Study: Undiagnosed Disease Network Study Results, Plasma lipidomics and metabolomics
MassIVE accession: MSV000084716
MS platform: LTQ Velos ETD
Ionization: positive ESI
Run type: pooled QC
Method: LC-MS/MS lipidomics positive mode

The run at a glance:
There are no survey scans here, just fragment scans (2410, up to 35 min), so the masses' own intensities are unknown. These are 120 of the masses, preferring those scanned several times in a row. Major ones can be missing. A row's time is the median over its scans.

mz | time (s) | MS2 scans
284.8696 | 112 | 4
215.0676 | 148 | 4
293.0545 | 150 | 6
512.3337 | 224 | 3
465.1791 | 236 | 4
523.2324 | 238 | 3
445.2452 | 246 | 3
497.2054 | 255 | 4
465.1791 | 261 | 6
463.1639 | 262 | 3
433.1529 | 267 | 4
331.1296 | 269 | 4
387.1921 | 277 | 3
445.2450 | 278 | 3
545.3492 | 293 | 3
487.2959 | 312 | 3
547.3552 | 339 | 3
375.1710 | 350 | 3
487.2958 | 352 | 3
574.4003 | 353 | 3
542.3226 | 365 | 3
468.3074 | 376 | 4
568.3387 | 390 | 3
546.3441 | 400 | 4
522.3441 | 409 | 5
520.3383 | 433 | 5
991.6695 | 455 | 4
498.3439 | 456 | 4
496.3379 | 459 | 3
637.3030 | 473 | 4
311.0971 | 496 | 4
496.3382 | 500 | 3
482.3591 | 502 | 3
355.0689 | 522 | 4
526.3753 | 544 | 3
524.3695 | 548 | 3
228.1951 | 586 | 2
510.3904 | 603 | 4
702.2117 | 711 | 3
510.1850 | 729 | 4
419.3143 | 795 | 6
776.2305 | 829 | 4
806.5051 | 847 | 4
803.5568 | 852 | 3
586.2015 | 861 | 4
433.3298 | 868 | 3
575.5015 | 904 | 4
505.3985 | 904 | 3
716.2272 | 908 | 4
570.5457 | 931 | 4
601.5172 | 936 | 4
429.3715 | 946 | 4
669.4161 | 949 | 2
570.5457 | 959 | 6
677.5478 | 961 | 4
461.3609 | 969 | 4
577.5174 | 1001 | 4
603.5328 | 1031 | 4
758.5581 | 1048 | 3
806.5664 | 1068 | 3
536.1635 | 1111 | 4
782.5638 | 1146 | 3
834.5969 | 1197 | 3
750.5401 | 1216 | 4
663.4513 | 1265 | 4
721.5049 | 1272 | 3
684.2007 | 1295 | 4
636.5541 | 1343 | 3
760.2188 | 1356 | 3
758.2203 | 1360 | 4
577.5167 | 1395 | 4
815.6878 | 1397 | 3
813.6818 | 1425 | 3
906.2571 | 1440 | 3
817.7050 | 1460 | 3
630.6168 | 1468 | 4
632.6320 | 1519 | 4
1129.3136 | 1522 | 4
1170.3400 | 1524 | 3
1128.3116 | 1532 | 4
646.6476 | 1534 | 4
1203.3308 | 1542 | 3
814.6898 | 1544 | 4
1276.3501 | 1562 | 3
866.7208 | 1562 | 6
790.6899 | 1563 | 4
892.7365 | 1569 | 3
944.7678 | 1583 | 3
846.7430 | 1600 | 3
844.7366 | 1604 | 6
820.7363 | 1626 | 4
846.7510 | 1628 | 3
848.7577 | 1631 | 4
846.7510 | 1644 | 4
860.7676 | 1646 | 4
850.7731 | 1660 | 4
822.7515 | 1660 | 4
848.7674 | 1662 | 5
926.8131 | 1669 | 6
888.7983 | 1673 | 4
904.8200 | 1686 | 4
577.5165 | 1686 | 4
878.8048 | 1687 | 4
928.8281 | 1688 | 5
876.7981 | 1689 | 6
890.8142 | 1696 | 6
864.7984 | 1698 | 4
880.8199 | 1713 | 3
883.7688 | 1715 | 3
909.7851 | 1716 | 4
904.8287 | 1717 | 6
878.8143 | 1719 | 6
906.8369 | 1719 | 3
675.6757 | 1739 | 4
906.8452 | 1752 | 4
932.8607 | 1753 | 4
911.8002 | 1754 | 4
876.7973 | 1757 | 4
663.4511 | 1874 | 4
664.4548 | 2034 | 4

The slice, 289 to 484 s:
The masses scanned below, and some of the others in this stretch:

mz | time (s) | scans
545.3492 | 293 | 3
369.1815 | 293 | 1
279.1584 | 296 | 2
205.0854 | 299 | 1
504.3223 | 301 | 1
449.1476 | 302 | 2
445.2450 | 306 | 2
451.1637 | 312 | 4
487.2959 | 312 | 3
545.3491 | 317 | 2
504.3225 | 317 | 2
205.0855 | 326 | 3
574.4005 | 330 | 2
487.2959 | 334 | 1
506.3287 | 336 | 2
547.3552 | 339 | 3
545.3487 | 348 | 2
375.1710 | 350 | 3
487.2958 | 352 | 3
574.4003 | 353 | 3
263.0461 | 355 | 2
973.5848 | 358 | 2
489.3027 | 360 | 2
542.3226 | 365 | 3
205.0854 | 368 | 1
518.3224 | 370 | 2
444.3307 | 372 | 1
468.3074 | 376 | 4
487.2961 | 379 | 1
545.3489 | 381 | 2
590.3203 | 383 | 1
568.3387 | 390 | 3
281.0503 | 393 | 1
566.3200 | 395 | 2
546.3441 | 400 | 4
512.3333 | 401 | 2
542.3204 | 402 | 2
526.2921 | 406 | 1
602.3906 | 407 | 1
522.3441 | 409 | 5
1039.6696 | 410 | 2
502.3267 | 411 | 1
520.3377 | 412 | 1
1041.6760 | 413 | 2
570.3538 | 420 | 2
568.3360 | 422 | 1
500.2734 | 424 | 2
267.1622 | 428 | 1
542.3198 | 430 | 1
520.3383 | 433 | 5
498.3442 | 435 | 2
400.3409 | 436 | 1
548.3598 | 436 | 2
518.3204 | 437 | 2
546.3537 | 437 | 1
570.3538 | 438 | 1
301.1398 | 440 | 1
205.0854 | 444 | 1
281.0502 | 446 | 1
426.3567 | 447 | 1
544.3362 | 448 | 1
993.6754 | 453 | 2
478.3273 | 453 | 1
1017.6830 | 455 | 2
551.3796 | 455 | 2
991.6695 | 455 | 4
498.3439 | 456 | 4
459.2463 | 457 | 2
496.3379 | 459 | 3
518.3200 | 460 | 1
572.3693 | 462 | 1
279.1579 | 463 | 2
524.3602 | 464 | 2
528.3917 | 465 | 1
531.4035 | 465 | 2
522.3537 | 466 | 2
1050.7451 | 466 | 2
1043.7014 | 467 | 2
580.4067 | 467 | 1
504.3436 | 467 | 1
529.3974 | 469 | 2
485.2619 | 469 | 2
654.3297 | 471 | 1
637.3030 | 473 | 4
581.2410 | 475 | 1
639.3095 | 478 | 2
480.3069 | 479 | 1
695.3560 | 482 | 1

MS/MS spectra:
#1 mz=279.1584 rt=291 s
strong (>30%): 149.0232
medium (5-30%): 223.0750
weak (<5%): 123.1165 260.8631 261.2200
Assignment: [M+H]+ of C16H22O4; a weak lead is Dibutyl phthalate, CCCCOC(=O)c1ccccc1C(=O)OCCCC or something close to it. Estimated probability 0.51. Class: Benzene and substituted derivatives.
Assigned peaks: 149.0232 = C8H5O3+

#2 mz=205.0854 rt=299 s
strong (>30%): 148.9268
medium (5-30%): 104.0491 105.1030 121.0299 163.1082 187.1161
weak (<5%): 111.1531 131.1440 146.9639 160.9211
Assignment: Ion formula probably C12H13O3+. A better scan would help confirm this. Some main peaks are unassigned, so the spectrum may be mixed.

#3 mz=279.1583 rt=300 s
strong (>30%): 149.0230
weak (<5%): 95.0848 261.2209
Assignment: [M+H]+ of C16H22O4; a weak lead is Dibutyl phthalate, CCCCOC(=O)c1ccccc1C(=O)OCCCC or something close to it. Estimated probability 0.52. Class: Benzene and substituted derivatives.
Assigned peaks: 149.0230 = C8H5O3+

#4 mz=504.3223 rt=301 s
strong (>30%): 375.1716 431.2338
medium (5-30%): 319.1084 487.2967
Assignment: Ion formula probably C29H47NO4P+. Estimated probability 0.59.
Structure candidates for C29H43O4P [M+NH4]+, most likely first: CC(C)(C)c1cc2c(c(C(C)(C)C)c1)OP(=O)(O)Oc1c(cc(C(C)(C)C)cc1C(C)(C)C)C2 (0.47); not listed (0.53)
Assigned peaks: 487.2967 = C29H44O4P+ (NH3 lost); 431.2338 = C25H36O4P+ (C4H11N lost); 375.1716 = C21H28O4P+; 319.1084 = C17H20O4P+

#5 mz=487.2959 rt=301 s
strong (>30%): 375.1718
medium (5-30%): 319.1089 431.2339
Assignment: Tentatively CC(C)(C)c1cc2c(c(C(C)(C)C)c1)OP(=O)(O)Oc1c(cc(C(C)(C)C)cc1C(C)(C)C)C2 (C29H43O4P, [M+H]+). Estimated probability 0.53. Class: Organic phosphoric acids and derivatives.
Structure candidates for C29H43O4P [M+H]+, most likely first: CC(C)(C)c1cc2c(c(C(C)(C)C)c1)OP(=O)(O)Oc1c(cc(C(C)(C)C)cc1C(C)(C)C)C2 (0.53); CC(C)(C)c1ccc2c(C(C)(C)C)c1Cc1c(C(C)(C)C)ccc(c1C(C)(C)C)OP(=O)(O)O2 (0.04); COP1(=O)Oc2c(cc(C(C)(C)C)cc2C(C)(C)C)-c2cc(C(C)(C)C)cc(C(C)(C)C)c2O1 (0.04); CC(C)(C)c1cc2c(c(C(C)(C)C)c1)Cc1c(cc(C(C)(C)C)cc1C(C)(C)C)OP(=O)(O)O2 (0.04); not listed (0.35)
Assigned peaks: 431.2339 = C25H36O4P+ (C4H8 lost); 375.1718 = C21H28O4P+; 319.1089 = C17H20O4P+

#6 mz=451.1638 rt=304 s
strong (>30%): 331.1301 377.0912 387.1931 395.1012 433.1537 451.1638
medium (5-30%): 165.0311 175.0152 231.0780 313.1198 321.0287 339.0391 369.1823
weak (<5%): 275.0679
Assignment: Neutral losses: H2O to 433.1537, C4H8 to 395.1012. Candidate ion formulas, none certain: C19H33O8P2+ 0.52. If right, neutral C19H32O8P2, [M+H]+. Under C19H33O8P2+: peaks explained: 433.1537 C19H31O7P2+, 395.1012 C15H25O8P2+, 377.0912 C15H23O7P2+, 369.1823 C19H30O5P+, 339.0391 C11H17O8P2+, 321.0287 C11H15O7P2+, 313.1198 C15H22O5P+, 231.0780 C10H16O4P+, 175.0152 C6H8O4P+, 165.0311 C5H10O4P+. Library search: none.

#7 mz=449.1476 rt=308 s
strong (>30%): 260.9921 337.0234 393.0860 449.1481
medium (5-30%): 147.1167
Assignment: Neutral losses: C4H8 to 393.0860. Low-mass fragments fit 147.1167 C11H15+. Candidate ion formulas, none certain: C19H31O8P2+ 0.46; C24H27NaO5P+ 0.16. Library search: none.

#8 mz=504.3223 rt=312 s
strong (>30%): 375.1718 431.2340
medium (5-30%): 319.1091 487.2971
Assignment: Ion formula probably C29H47NO4P+. Estimated probability 0.59.
Structure candidates for C29H43O4P [M+NH4]+, most likely first: CC(C)(C)c1cc2c(c(C(C)(C)C)c1)OP(=O)(O)Oc1c(cc(C(C)(C)C)cc1C(C)(C)C)C2 (0.47); not listed (0.53)
Assigned peaks: 487.2971 = C29H44O4P+ (NH3 lost); 431.2340 = C25H36O4P+ (C4H11N lost); 375.1718 = C21H28O4P+; 319.1091 = C17H20O4P+

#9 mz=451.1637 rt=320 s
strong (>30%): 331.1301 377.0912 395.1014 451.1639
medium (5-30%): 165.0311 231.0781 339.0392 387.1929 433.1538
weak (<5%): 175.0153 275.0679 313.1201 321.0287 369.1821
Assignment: Neutral losses: H2O to 433.1538, C4H8 to 395.1014. Candidate ion formulas, none certain: C19H33O8P2+ 0.62. If right, neutral C19H32O8P2, [M+H]+. Under C19H33O8P2+: fragments: 433.1538 C19H31O7P2+, 395.1014 C15H25O8P2+, 377.0912 C15H23O7P2+, 369.1821 C19H30O5P+, 339.0392 C11H17O8P2+, 321.0287 C11H15O7P2+, 231.0781 C10H16O4P+, 175.0153 C6H8O4P+, 165.0311 C5H10O4P+. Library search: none.

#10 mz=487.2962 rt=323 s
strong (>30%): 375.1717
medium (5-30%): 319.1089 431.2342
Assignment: Tentatively CC(C)(C)c1cc2c(c(C(C)(C)C)c1)OP(=O)(O)Oc1c(cc(C(C)(C)C)cc1C(C)(C)C)C2 (C29H43O4P, [M+H]+). Estimated probability 0.53. Class: Organic phosphoric acids and derivatives.
Structure candidates for C29H43O4P [M+H]+, most likely first: CC(C)(C)c1cc2c(c(C(C)(C)C)c1)OP(=O)(O)Oc1c(cc(C(C)(C)C)cc1C(C)(C)C)C2 (0.53); CC(C)(C)c1ccc2c(C(C)(C)C)c1Cc1c(C(C)(C)C)ccc(c1C(C)(C)C)OP(=O)(O)O2 (0.04); COP1(=O)Oc2c(cc(C(C)(C)C)cc2C(C)(C)C)-c2cc(C(C)(C)C)cc(C(C)(C)C)c2O1 (0.04); CC(C)(C)c1cc2c(c(C(C)(C)C)c1)Cc1c(cc(C(C)(C)C)cc1C(C)(C)C)OP(=O)(O)O2 (0.04); not listed (0.35)
Assigned peaks: 431.2342 = C25H36O4P+ (C4H8 lost); 375.1717 = C21H28O4P+; 319.1089 = C17H20O4P+

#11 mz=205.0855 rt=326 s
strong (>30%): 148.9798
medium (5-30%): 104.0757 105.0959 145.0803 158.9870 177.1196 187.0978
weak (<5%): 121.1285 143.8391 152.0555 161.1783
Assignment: Ion formula probably C12H13O3+. A better scan would help confirm this. Some main peaks are unassigned, so the spectrum may be mixed.

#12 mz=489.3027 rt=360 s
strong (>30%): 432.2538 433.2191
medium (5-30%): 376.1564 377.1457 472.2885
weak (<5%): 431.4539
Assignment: Ion formula probably C29H44O4P+. The selected precursor is its M+2 isotope peak.

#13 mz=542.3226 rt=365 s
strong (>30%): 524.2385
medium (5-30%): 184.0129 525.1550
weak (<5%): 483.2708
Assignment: Ion formula probably C28H49NO7P+. Some main peaks are unassigned, so the spectrum may be mixed.

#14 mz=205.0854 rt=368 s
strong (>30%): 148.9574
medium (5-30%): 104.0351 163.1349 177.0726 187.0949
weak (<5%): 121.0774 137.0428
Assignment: Ion formula probably C12H13O3+. A better scan would help confirm this. Some main peaks are unassigned, so the spectrum may be mixed.

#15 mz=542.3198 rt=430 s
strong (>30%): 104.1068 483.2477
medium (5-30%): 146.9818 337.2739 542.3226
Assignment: Likely formula C26H50NO7P ([M+Na]+, ion C26H50NNaO7P+). Estimated probability 0.97. Class: Glycerophospholipids.
Assigned peaks: 542.3226 = C26H50NNaO7P+ (precursor); 483.2477 = C23H41NaO7P+ (C3H9N lost); 337.2739 = C21H37O3+; 146.9818 = C2H5NaO4P+; 104.1068 = C5H14NO+

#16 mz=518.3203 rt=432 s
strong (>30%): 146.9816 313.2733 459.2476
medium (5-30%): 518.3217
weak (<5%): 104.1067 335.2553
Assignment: Tentatively the lipid LPC 16:0 (C24H50NO7P, [M+Na]+). Estimated probability 0.64.
Assigned peaks: 518.3217 = C24H50NNaO7P+ (precursor); 459.2476 = C21H41NaO7P+ (C3H9N lost); 313.2733 = C19H37O3+; 146.9816 = C2H5NaO4P+

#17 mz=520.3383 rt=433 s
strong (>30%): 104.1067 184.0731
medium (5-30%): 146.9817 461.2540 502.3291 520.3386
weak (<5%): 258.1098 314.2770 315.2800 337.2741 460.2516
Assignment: Comes out with scan 15, and together they fit one molecule, C26H50NO7P, as [M+Na]+ there and [M+H]+ here. Tentatively the lipid LPC 18:2 (C26H50NO7P, [M+H]+). Estimated probability 0.53.
Assigned peaks: 520.3386 = C26H51NO7P+ (precursor); 502.3291 = C26H49NO6P+ (H2O lost); 184.0731 = C5H15NO4P+; 104.1067 = C5H14NO+

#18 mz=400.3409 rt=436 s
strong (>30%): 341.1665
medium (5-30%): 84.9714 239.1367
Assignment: Ion formula probably C23H46NO4+. Some main peaks are unassigned, so the spectrum may be mixed.

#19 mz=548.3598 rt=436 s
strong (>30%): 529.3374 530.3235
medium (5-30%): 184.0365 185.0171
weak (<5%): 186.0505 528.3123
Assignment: Tentatively the lipid LPC 20:3 (C28H52NO7P, [M+H]+). The selected precursor is its M+2 isotope peak. Estimated probability 0.64.

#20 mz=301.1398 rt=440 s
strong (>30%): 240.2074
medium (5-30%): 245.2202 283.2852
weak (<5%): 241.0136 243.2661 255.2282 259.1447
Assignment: Composition C16H22NaO4+; not identified further. This ion alone may not settle the call.

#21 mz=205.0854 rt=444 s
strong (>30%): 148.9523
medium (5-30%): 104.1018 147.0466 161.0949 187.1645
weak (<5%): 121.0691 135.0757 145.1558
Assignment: Ion formula probably C12H13O3+. A better scan would help confirm this. Some main peaks are unassigned, so the spectrum may be mixed.

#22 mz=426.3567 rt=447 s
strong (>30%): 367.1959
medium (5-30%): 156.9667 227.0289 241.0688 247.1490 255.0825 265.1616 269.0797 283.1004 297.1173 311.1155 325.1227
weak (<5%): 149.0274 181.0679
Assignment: Composition C25H48NO4+; not identified further. A better scan would help confirm this. Some main peaks are unassigned, so the spectrum may be mixed.

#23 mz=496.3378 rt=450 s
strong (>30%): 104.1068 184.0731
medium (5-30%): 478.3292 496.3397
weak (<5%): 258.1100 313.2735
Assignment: lysophosphatidylcholine; LPC 16:0; C24H50NO7P; [M+H]+.
Assigned peaks: 496.3397 = C24H51NO7P+ (precursor); 478.3292 = C24H49NO6P+ (H2O lost); 184.0731 = C5H15NO4P+; 104.1068 = C5H14NO+

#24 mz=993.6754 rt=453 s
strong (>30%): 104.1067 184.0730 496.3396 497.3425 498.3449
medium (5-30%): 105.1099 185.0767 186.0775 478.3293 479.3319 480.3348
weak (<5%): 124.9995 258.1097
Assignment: Ion formula probably C48H101N2O14P2+. The selected precursor is its M+2 isotope peak. Estimated probability 0.84.

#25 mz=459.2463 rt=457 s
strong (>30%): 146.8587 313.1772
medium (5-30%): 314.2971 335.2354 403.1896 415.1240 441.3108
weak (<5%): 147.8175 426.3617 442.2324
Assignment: Ion formula probably C21H41NaO7P+. A better scan would help confirm this.

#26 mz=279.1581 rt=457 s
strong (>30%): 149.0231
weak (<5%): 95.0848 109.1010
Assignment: [M+H]+ of C16H22O4; a weak lead is Dibutyl phthalate, CCCCOC(=O)c1ccccc1C(=O)OCCCC or something close to it. Estimated probability 0.52. Class: Benzene and substituted derivatives.
Assigned peaks: 149.0231 = C8H5O3+

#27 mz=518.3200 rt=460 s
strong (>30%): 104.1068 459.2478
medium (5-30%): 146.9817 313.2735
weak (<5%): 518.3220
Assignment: Comes out with scan 23, and together they fit one molecule, C24H50NO7P, as [M+H]+ there and [M+Na]+ here. Probably LPC 16:0, C24H50NO7P, as [M+Na]+. Estimated probability 0.73.
Assigned peaks: 518.3220 = C24H50NNaO7P+ (precursor); 459.2478 = C21H41NaO7P+ (C3H9N lost); 313.2735 = C19H37O3+; 146.9817 = C2H5NaO4P+; 104.1068 = C5H14NO+

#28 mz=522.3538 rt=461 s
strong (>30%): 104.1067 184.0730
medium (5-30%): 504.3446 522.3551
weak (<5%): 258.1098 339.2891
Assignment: Fragments are those of a lysophosphatidylcholine. Mass fits LPC 18:1, C26H52NO7P, as [M+H]+.
Assigned peaks: 522.3551 = C26H53NO7P+ (precursor); 504.3446 = C26H51NO6P+ (H2O lost); 184.0730 = C5H15NO4P+; 104.1067 = C5H14NO+

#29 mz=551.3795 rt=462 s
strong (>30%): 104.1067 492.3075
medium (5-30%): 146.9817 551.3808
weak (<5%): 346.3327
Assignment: Neutral losses: C3H9N to 492.3075. Low-mass fragments fit 104.1067 C5H14NO+. No formula scored well. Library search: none.

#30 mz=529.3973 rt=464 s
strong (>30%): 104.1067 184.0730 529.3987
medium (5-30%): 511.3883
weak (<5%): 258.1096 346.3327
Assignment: Neutral losses: H2O to 511.3883. Candidate ion formulas, none certain: C32H53N2O4+ 0.76; C25H58N2O7P+ 0.09. If right, neutral C32H52N2O4, [M+H]+. Under C32H53N2O4+: assigned product ions: 511.3883 C32H51N2O3+, 104.1067 C5H14NO+. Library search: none.

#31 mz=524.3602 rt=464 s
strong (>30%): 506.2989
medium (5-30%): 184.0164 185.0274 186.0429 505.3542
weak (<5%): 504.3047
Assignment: Composition C26H53NO7P+; not identified further. The selected precursor is its M+2 isotope peak.

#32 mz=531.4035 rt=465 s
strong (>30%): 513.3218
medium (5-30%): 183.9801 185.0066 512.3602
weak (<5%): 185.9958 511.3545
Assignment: Ion formula probably C33H55O5+. A better scan would help confirm this. Some main peaks are unassigned, so the spectrum may be mixed.

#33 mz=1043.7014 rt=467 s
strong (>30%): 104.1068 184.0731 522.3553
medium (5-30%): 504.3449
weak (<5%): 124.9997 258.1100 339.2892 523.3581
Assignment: Comes out with scan 28, and the two masses fit one molecule, C26H52NO7P, as [M+H]+ there and [2M+H]+ here. So this ion is probably C52H105N2O14P2+.
Assigned peaks: 184.0731 = C5H15NO4P+; 104.1068 = C5H14NO+

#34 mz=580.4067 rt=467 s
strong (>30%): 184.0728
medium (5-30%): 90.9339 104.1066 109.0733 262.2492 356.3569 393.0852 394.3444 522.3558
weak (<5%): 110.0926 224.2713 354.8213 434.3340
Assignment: Ion formula probably C28H59N3O7P+. Estimated probability 0.74.
Assigned peaks: 522.3558 = C26H53NO7P+ (C2H6N2 lost); 394.3444 = C21H49NO3P+; 262.2492 = C13H32N3O2+; 184.0728 = C5H15NO4P+; 104.1066 = C5H14NO+

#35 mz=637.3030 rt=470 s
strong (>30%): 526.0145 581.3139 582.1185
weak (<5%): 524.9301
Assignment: Ion formula probably C33H51O8P2+. This ion alone may not settle the call. Some main peaks are unassigned, so the spectrum may be mixed.

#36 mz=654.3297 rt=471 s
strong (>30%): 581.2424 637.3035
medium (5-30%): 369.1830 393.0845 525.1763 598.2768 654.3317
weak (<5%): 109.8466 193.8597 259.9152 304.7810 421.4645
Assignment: Ion formula probably C33H54NO8P2+. Estimated probability 0.58.
Structure candidates for C33H50O8P2 [M+NH4]+, most likely first: CC(C)(C)c1ccc(OP2(=O)OCC3(CO2)COP(=O)(Oc2ccc(C(C)(C)C)cc2C(C)(C)C)OC3)c(C(C)(C)C)c1 (0.33); not listed (0.67)
Assigned peaks: 654.3317 = C33H54NO8P2+ (precursor); 637.3035 = C33H51O8P2+ (NH3 lost); 581.2424 = C29H43O8P2+ (C4H11N lost); 393.0845 = C15H23O8P2+; 369.1830 = C19H30O5P+

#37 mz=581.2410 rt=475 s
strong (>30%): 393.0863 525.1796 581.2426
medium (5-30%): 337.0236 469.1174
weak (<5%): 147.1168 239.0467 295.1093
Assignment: Neutral losses: C4H8 to 525.1796. Low-mass fragments fit 147.1168 C11H15+. Candidate ion formulas, none certain: C29H43O8P2+ 0.25. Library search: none.

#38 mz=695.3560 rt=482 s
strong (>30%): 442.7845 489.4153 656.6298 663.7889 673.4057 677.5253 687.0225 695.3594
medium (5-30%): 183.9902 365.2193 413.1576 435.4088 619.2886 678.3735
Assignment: Ion formula probably C35H57N2O8P2+. This ion alone may not settle the call.

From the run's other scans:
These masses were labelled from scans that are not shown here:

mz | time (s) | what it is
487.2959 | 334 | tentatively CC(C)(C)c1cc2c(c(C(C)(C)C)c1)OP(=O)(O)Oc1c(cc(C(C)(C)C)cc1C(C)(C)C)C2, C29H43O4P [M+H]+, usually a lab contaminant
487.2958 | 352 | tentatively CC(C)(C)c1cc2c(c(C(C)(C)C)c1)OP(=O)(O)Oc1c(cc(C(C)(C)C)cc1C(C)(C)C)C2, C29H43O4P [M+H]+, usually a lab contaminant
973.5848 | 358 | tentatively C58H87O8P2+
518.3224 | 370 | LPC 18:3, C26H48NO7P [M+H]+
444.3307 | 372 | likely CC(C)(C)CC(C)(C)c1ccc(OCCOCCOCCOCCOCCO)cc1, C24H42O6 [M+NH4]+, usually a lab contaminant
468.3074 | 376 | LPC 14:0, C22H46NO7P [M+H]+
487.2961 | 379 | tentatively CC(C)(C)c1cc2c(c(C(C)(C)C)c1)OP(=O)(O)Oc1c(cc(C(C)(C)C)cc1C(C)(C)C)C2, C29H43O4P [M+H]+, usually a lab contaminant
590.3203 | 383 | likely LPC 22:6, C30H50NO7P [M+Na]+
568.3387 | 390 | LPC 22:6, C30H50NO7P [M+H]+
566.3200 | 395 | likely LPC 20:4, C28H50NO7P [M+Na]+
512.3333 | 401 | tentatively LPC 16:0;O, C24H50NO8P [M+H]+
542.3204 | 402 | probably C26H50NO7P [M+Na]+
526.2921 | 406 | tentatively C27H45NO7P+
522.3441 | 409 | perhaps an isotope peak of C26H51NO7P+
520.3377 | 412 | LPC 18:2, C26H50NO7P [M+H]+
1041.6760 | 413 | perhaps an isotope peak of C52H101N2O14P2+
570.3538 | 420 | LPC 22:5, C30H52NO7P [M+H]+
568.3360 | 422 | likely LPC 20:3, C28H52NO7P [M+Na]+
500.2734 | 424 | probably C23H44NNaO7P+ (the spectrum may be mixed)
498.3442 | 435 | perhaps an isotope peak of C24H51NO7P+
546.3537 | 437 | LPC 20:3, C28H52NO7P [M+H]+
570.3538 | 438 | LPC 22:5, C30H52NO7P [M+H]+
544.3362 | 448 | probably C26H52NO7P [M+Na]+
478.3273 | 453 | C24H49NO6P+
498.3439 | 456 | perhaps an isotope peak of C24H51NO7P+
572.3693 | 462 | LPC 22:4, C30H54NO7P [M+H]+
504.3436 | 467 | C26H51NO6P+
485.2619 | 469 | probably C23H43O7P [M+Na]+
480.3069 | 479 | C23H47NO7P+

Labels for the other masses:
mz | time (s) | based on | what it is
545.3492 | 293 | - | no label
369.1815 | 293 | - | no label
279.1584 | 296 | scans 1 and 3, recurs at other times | tentatively Dibutyl phthalate or an isomer, C16H22O4 [M+H]+, usually a lab contaminant (perhaps background, or a peak's tail)
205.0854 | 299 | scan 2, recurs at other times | tentatively C12H13O3+ (the spectrum may be mixed) (perhaps background, or a peak's tail)
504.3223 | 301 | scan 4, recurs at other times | tentatively C29H47NO4P+ (perhaps background, or a peak's tail)
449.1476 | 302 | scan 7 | no label
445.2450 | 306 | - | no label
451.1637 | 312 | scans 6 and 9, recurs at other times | no label (perhaps background, or a peak's tail)
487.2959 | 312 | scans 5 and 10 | tentatively CC(C)(C)c1cc2c(c(C(C)(C)C)c1)OP(=O)(O)Oc1c(cc(C(C)(C)C)cc1C(C)(C)C)C2, C29H43O4P [M+H]+, usually a lab contaminant
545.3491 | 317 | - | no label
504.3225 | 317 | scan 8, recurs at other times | tentatively C29H47NO4P+ (perhaps background, or a peak's tail)
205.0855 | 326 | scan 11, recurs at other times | tentatively C12H13O3+ (the spectrum may be mixed) (perhaps background, or a peak's tail)
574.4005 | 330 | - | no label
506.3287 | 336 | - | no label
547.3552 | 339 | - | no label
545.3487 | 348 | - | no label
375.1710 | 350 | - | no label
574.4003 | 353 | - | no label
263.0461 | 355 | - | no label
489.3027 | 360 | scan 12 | perhaps an isotope peak of C29H44O4P+
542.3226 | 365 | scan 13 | tentatively C28H49NO7P+ (the spectrum may be mixed)
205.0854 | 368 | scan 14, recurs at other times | tentatively C12H13O3+ (the spectrum may be mixed) (perhaps background, or a peak's tail)
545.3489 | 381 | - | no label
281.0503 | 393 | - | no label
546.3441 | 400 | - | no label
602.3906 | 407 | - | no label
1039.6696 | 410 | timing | probably [2M+H]+ of the molecule that gives 520.3377 (LPC 18:2)
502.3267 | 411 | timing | probably [M+H-H2O]+ of the molecule that gives 520.3377 (LPC 18:2)
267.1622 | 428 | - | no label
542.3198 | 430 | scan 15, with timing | probably [M+Na]+ of the molecule that gives 520.3383 (tentatively LPC 18:2)
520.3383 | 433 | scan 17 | tentatively LPC 18:2, C26H50NO7P [M+H]+
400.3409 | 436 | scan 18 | tentatively C23H46NO4+ (the spectrum may be mixed)
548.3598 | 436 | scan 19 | perhaps an isotope peak of C28H53NO7P+
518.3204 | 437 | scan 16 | tentatively LPC 16:0, C24H50NO7P [M+Na]+
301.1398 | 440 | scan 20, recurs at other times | probably C16H22NaO4+ (perhaps background, or a peak's tail)
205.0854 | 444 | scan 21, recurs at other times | tentatively C12H13O3+ (the spectrum may be mixed) (perhaps background, or a peak's tail)
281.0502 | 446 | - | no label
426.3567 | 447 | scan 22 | probably C25H48NO4+ (the spectrum may be mixed)
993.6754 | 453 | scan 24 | perhaps an isotope peak of C48H101N2O14P2+
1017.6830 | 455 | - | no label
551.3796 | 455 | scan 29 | no label
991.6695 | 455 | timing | probably [2M+H]+ of the molecule that gives 496.3379 (LPC 16:0)
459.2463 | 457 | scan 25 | tentatively C21H41NaO7P+
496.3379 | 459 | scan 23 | LPC 16:0, C24H50NO7P [M+H]+
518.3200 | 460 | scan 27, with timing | probably [M+Na]+ of the molecule that gives 496.3379 (LPC 16:0)
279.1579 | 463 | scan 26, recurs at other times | tentatively Dibutyl phthalate or an isomer, C16H22O4 [M+H]+, usually a lab contaminant (perhaps background, or a peak's tail)
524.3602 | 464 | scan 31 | perhaps an isotope peak of C26H53NO7P+
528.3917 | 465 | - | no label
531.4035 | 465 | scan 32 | tentatively C33H55O5+ (the spectrum may be mixed)
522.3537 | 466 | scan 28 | LPC 18:1, C26H52NO7P [M+H]+
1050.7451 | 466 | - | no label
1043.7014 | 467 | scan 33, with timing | probably [2M+H]+ of the molecule that gives 522.3537 (LPC 18:1)
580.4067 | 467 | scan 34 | tentatively C28H59N3O7P+
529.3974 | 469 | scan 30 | no label
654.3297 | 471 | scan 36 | tentatively C33H54NO8P2+
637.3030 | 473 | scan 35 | tentatively C33H51O8P2+ (the spectrum may be mixed)
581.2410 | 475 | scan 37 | no label
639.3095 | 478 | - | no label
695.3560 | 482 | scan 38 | tentatively C35H57N2O8P2+

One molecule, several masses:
- At 412 s, 3 masses probably come from one molecule, LPC 18:2 (C26H50NO7P): 520.3377 [M+H]+, 502.3267 [M+H-H2O]+ and 1039.6696 [2M+H]+.
- At 433 s, 2 masses probably come from one molecule, tentatively LPC 18:2 (C26H50NO7P): 520.3383 [M+H]+ and 542.3198 [M+Na]+.
- At 459 s, 3 masses probably come from one molecule, LPC 16:0 (C24H50NO7P): 496.3379 [M+H]+, 518.3200 [M+Na]+ and 991.6695 [2M+H]+.
- At 466 s, 2 masses probably come from one molecule, LPC 18:1 (C26H52NO7P): 522.3537 [M+H]+ and 1043.7014 [2M+H]+.